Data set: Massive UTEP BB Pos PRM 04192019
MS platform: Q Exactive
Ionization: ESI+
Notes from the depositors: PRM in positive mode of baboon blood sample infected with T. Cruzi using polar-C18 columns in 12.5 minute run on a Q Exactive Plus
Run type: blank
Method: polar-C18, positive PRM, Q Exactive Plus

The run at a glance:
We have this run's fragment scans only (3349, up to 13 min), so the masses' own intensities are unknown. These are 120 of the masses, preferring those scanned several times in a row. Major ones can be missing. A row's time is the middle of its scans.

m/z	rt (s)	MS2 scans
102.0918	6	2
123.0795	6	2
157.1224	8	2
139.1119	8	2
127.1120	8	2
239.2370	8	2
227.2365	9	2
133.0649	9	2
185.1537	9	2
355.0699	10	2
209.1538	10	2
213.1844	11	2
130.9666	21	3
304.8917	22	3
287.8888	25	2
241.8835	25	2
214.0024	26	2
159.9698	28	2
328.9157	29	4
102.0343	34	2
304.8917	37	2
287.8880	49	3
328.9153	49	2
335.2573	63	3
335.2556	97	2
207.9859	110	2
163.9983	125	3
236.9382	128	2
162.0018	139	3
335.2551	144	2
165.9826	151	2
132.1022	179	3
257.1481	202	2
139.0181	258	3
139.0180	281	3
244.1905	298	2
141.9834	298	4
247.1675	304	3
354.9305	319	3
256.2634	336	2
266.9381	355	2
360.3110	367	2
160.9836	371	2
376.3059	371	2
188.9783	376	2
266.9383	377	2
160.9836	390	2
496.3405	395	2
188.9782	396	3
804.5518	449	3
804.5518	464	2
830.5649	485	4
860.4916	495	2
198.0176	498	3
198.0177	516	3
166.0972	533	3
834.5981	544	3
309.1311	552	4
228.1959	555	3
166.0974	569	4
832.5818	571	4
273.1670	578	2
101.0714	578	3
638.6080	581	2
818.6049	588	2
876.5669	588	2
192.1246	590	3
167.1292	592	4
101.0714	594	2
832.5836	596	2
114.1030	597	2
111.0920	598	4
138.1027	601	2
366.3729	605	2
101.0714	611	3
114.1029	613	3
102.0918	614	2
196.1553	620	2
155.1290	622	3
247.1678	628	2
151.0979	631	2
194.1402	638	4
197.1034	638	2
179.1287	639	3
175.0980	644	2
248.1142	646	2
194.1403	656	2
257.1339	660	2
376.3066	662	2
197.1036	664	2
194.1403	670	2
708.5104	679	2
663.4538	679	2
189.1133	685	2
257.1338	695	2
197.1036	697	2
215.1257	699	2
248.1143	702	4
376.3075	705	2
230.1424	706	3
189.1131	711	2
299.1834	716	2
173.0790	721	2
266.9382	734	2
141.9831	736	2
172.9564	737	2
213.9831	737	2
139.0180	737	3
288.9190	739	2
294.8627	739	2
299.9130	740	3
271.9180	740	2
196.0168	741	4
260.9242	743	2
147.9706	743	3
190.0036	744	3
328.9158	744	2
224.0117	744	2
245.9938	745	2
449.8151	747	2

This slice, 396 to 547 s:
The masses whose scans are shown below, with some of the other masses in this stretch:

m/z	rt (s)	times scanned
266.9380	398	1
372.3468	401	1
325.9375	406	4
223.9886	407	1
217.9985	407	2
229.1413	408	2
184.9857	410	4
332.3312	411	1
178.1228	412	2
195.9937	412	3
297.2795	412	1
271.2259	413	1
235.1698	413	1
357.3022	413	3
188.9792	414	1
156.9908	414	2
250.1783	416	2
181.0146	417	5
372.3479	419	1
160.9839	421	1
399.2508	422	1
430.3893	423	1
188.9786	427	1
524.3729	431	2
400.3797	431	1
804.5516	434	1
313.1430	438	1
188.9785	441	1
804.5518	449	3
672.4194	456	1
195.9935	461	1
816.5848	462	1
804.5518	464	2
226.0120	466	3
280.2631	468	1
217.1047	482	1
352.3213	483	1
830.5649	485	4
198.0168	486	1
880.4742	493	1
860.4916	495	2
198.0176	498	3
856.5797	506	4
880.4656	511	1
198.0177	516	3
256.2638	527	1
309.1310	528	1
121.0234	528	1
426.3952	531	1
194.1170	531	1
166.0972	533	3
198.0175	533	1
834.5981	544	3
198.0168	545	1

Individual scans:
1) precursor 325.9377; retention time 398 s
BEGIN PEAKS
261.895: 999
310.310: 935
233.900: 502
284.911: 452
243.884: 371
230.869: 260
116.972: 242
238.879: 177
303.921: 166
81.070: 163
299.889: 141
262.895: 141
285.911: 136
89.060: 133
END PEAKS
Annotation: Reads as inorganic or metal-containing ion.

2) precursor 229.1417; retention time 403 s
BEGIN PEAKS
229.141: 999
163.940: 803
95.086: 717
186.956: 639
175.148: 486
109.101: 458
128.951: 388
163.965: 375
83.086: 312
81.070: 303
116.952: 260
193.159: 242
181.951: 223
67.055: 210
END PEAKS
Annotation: Not annotated.

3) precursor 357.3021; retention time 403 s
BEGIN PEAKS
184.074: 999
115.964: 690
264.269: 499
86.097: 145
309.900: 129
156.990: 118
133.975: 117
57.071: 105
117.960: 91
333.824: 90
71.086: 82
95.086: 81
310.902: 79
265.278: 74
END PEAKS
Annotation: By mass alone: 95.086 C7H11+, 86.097 C5H12N+, 71.086 C5H11+, 57.071 C4H9+.

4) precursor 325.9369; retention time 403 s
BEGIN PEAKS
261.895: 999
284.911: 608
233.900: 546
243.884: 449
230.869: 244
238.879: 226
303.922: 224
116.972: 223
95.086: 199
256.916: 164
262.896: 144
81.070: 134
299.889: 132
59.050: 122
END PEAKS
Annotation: Reads as inorganic or metal-containing ion.

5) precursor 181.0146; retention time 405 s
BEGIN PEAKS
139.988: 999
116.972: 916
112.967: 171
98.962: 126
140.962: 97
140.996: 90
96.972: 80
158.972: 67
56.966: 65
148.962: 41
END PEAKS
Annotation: Reads as inorganic or metal-containing ion.

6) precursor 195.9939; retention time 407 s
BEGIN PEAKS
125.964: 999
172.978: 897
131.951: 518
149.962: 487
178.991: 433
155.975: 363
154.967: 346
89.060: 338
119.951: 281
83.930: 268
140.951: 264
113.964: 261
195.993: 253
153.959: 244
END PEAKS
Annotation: Reads as inorganic or metal-containing ion.

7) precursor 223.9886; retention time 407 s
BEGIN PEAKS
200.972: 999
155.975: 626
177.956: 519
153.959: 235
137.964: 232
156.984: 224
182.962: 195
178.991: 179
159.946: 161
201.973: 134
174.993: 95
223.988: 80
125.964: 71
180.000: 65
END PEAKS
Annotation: Reads as inorganic or metal-containing ion.

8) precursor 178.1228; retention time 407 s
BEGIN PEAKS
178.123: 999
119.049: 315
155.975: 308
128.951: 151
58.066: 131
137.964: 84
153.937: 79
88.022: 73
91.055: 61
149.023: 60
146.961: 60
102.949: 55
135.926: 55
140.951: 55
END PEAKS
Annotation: Likely formula C11H16NO ([M]+, ion C11H16NO+).

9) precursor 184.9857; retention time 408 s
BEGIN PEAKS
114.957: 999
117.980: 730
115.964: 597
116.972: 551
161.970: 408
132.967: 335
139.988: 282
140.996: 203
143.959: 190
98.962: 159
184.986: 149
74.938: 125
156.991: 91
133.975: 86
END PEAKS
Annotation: Reads as inorganic or metal-containing ion.

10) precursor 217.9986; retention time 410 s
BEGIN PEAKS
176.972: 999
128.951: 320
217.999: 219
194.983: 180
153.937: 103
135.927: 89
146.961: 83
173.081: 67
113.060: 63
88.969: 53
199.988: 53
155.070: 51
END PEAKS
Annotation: Reads as inorganic or metal-containing ion.

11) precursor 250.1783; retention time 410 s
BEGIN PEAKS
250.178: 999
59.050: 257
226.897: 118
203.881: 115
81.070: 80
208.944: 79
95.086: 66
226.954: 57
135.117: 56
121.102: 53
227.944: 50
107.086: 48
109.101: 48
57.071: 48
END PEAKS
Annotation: Likely formula C13H25NO2 ([M+Na]+, ion C13H25NNaO2+). Another ion of the same compound would help confirm this.
Peaks:
  57.071 C4H9+
  59.050 C3H7O+
  81.070 C6H9+
  95.086 C7H11+
  107.086 C8H11+
  109.101 C8H13+
  121.102 C9H13+
  135.117 C10H15+
  250.178 C13H25NNaO2+ (precursor)

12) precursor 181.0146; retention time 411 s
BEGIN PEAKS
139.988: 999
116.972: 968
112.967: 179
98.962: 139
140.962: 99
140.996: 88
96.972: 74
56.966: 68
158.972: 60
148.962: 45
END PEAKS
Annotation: Reads as inorganic or metal-containing ion.

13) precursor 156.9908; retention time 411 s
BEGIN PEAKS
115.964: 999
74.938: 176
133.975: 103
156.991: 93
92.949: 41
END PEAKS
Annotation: Reads as inorganic or metal-containing ion.

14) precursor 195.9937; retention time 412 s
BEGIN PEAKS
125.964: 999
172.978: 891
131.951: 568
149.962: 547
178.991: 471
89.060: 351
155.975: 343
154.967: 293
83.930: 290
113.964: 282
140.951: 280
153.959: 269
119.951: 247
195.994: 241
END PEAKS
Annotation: Reads as inorganic or metal-containing ion.

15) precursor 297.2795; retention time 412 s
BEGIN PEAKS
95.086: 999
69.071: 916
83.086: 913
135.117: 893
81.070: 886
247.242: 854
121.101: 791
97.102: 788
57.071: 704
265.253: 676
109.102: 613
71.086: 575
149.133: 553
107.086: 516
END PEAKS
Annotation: A weak lead: FA 18:1 methyl ester, C19H36O2, [M+H]+.
Peaks:
  57.071 C4H9+
  69.071 C5H9+
  71.086 C5H11+
  81.070 C6H9+
  83.086 C6H11+
  95.086 C7H11+
  97.102 C7H13+
  107.086 C8H11+
  109.102 C8H13+
  121.101 C9H13+
  135.117 C10H15+
  149.133 C11H17+
  247.242 C18H31+
  265.253 C18H33O+ (CH4O lost)

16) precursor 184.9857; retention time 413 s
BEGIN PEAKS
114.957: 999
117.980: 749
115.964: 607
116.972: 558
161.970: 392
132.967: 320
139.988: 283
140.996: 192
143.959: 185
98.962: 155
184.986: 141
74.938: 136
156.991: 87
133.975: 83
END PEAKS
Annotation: Reads as inorganic or metal-containing ion.

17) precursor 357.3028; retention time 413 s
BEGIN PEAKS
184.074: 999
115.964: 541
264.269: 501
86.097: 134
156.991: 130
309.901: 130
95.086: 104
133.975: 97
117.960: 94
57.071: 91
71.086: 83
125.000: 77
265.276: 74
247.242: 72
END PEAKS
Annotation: By mass alone: 95.086 C7H11+, 86.097 C5H12N+, 71.086 C5H11+, 57.071 C4H9+.

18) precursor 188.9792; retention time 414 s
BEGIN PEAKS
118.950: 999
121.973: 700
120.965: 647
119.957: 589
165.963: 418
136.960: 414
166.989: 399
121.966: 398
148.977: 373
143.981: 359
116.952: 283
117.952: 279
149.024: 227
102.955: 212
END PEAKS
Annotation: Reads as inorganic or metal-containing ion.

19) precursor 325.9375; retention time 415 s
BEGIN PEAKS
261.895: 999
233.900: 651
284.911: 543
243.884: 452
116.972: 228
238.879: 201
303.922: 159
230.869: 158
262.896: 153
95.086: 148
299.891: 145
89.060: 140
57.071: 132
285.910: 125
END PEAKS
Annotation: Reads as inorganic or metal-containing ion.

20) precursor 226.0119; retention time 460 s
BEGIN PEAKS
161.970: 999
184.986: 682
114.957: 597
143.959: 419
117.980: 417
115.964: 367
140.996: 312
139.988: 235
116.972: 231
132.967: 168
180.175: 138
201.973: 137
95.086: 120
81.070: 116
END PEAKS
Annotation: Reads as inorganic or metal-containing ion.

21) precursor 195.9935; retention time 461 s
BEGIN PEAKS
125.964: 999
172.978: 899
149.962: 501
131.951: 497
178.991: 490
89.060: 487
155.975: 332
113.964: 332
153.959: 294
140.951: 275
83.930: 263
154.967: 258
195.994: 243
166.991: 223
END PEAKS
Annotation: Reads as inorganic or metal-containing ion.

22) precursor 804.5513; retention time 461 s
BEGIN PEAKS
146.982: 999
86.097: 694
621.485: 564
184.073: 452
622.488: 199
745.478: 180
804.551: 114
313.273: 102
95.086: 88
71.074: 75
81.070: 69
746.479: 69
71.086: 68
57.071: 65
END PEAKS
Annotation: A weak lead: PC 36:4, C44H80NO8P, [M+Na]+.
Peaks:
  57.071 C4H9+
  71.086 C5H11+
  81.070 C6H9+
  86.097 C5H12N+
  95.086 C7H11+
  146.982 C2H5NaO4P+
  313.273 C19H37O3+
  745.478 C41H71NaO8P+ (C3H9N lost)
  804.551 C44H80NNaO8P+ (precursor)

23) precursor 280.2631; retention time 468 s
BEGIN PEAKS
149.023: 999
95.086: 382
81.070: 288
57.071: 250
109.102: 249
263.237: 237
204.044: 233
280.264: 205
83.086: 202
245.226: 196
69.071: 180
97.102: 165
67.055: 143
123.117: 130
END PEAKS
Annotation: Ion formula C18H34NO+; adduct and structure open.
Peaks:
  57.071 C4H9+
  67.055 C5H7+
  69.071 C5H9+
  81.070 C6H9+
  83.086 C6H11+
  95.086 C7H11+
  97.102 C7H13+
  109.102 C8H13+
  123.117 C9H15+
  245.226 C18H29+ (H2O + NH3 lost)
  263.237 C18H31O+ (NH3 lost)
  280.264 C18H34NO+ (precursor)

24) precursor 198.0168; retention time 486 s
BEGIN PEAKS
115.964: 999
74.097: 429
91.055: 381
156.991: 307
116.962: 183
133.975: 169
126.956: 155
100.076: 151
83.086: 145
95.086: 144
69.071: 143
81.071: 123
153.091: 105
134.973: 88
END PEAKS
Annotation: Unassigned.

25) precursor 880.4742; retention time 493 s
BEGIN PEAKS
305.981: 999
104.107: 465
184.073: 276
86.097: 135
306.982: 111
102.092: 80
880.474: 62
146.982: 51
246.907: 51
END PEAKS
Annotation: By mass alone: 104.107 C5H14NO+, 102.092 C5H12NO+, 86.097 C5H12N+.

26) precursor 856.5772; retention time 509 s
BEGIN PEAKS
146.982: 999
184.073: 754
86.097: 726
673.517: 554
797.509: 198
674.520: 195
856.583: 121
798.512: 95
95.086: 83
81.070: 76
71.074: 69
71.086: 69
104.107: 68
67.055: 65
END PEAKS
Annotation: Likely formula C48H84NO8P ([M+Na]+, ion C48H84NNaO8P+).
Peaks:
  67.055 C5H7+
  71.086 C5H11+
  81.070 C6H9+
  86.097 C5H12N+
  95.086 C7H11+
  104.107 C5H14NO+
  146.982 C2H5NaO4P+
  797.509 C45H75NaO8P+ (C3H9N lost)
  856.583 C48H84NNaO8P+ (precursor)

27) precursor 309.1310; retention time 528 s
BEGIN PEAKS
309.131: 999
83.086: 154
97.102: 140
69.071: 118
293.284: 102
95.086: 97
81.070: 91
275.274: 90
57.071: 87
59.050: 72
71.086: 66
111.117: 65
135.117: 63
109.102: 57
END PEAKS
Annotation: Tentative composition C11H21N2O8+. This spectrum alone may not be enough to confirm it.
Peaks:
  57.071 C4H9+
  59.050 C3H7O+
  69.071 C5H9+
  71.086 C5H11+
  81.070 C6H9+
  83.086 C6H11+
  95.086 C7H11+
  97.102 C7H13+
  109.102 C8H13+
  111.117 C8H15+
  135.117 C10H15+
  309.131 C11H21N2O8+ (precursor)
Ranked candidates for C11H20N2O8 [M+H]+:
  NC(=O)CCC(NCC(=O)C(O)C(O)C(O)CO)C(=O)O, p=0.30
  other, p=0.70

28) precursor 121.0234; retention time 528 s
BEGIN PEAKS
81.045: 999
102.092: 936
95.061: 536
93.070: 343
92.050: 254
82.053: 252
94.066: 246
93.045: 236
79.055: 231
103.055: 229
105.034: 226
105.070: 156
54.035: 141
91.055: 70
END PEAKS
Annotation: No confident match or formula.

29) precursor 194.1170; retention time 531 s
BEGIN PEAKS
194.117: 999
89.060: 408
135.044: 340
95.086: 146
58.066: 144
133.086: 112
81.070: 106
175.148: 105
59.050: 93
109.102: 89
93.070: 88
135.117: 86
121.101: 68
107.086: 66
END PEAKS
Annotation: Tentative composition C11H16NO2+.
Peaks:
  58.066 C3H8N+
  59.050 C3H7O+
  81.070 C6H9+
  93.070 C7H9+
  95.086 C7H11+ (C4H5NO2 lost)
  107.086 C8H11+ (C3H5NO2 lost)
  109.102 C8H13+ (C3H3NO2 lost)
  121.101 C9H13+ (C2H3NO2 lost)
  135.044 C8H7O2+ (C3H9N lost)
  135.117 C10H15+ (CHNO2 lost)
  194.117 C11H16NO2+ (precursor)

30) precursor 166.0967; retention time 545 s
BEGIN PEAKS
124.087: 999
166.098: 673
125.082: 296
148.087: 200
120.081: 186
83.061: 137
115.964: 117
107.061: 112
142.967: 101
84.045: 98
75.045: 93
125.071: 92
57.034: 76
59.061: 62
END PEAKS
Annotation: Likely formula C8H11N3O ([M+H]+, ion C8H12N3O+).
Peaks:
  57.034 C3H5O+
  59.061 C2H7N2+
  83.061 C4H7N2+ (C4H5NO lost)
  84.045 C4H6NO+ (C4H6N2 lost)
  107.061 C6H7N2+ (C2H5NO lost)
  124.087 C6H10N3+ (C2H2O lost)
  125.071 C6H9N2O+ (C2H3N lost)
  148.087 C8H10N3+ (H2O lost)
  166.098 C8H12N3O+ (precursor)
Ranked candidates for C8H11N3O [M+H]+:
  N-(2,5-dimethylpyrimidin-4-yl)acetamide, CC(=O)Nc1nc(C)ncc1C (in silico), p=0.09
  CC(=O)Nc1cnc(C)nc1C (in silico), p=0.04
  CC(=O)Nc1nc(C)cnc1C (in silico), p=0.04
  other, p=0.83

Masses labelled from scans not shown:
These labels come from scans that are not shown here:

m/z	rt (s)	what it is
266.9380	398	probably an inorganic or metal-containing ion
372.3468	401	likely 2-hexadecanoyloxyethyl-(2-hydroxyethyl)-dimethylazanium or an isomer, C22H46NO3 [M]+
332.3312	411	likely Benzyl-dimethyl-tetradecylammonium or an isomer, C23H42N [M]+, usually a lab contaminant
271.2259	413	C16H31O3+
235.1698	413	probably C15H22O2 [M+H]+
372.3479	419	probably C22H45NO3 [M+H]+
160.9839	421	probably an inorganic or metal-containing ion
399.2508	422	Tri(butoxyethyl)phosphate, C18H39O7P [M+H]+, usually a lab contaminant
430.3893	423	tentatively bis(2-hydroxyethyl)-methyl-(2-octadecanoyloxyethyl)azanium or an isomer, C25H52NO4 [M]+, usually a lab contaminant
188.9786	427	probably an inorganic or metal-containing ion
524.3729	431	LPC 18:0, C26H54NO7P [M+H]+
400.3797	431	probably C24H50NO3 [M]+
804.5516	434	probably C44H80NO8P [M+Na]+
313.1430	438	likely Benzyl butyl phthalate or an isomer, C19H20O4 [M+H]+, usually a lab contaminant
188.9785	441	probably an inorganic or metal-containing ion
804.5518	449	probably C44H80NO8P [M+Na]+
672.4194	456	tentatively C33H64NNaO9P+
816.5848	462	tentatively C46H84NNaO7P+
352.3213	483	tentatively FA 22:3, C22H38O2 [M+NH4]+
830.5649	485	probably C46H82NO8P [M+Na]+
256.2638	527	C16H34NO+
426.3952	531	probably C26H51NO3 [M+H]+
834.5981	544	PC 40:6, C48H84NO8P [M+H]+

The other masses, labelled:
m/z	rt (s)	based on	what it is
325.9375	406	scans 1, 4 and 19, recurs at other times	probably an inorganic or metal-containing ion (perhaps background, or a peak's tail)
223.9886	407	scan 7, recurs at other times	probably an inorganic or metal-containing ion (perhaps background, or a peak's tail)
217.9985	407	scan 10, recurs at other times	probably an inorganic or metal-containing ion (perhaps background, or a peak's tail)
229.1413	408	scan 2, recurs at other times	unknown (perhaps background, or a peak's tail)
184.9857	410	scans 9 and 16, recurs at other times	probably an inorganic or metal-containing ion (perhaps background, or a peak's tail)
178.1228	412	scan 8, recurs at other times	probably C11H16NO [M]+ (perhaps background, or a peak's tail)
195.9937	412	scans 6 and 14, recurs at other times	probably an inorganic or metal-containing ion (perhaps background, or a peak's tail)
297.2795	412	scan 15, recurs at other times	tentatively FA 18:1 methyl ester, C19H36O2 [M+H]+ (perhaps background, or a peak's tail)
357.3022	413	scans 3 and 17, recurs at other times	unknown (perhaps background, or a peak's tail)
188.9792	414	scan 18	probably an inorganic or metal-containing ion
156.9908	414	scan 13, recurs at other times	probably an inorganic or metal-containing ion (perhaps background, or a peak's tail)
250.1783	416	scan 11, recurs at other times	probably C13H25NO2 [M+Na]+ (perhaps background, or a peak's tail)
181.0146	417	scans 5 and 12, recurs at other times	probably an inorganic or metal-containing ion (perhaps background, or a peak's tail)
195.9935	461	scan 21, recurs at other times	probably an inorganic or metal-containing ion (perhaps background, or a peak's tail)
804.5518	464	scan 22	tentatively PC 36:4, C44H80NO8P [M+Na]+
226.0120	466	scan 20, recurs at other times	probably an inorganic or metal-containing ion (perhaps background, or a peak's tail)
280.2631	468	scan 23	C18H34NO+
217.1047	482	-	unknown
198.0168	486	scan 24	unknown
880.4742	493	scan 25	unknown
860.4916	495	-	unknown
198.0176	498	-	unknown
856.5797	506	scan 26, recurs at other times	probably C48H84NO8P [M+Na]+ (perhaps background, or a peak's tail)
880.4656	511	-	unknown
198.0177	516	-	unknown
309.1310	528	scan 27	tentatively C11H21N2O8+
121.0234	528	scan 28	unknown
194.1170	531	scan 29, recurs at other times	tentatively C11H16NO2+ (perhaps background, or a peak's tail)
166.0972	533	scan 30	probably C8H11N3O [M+H]+
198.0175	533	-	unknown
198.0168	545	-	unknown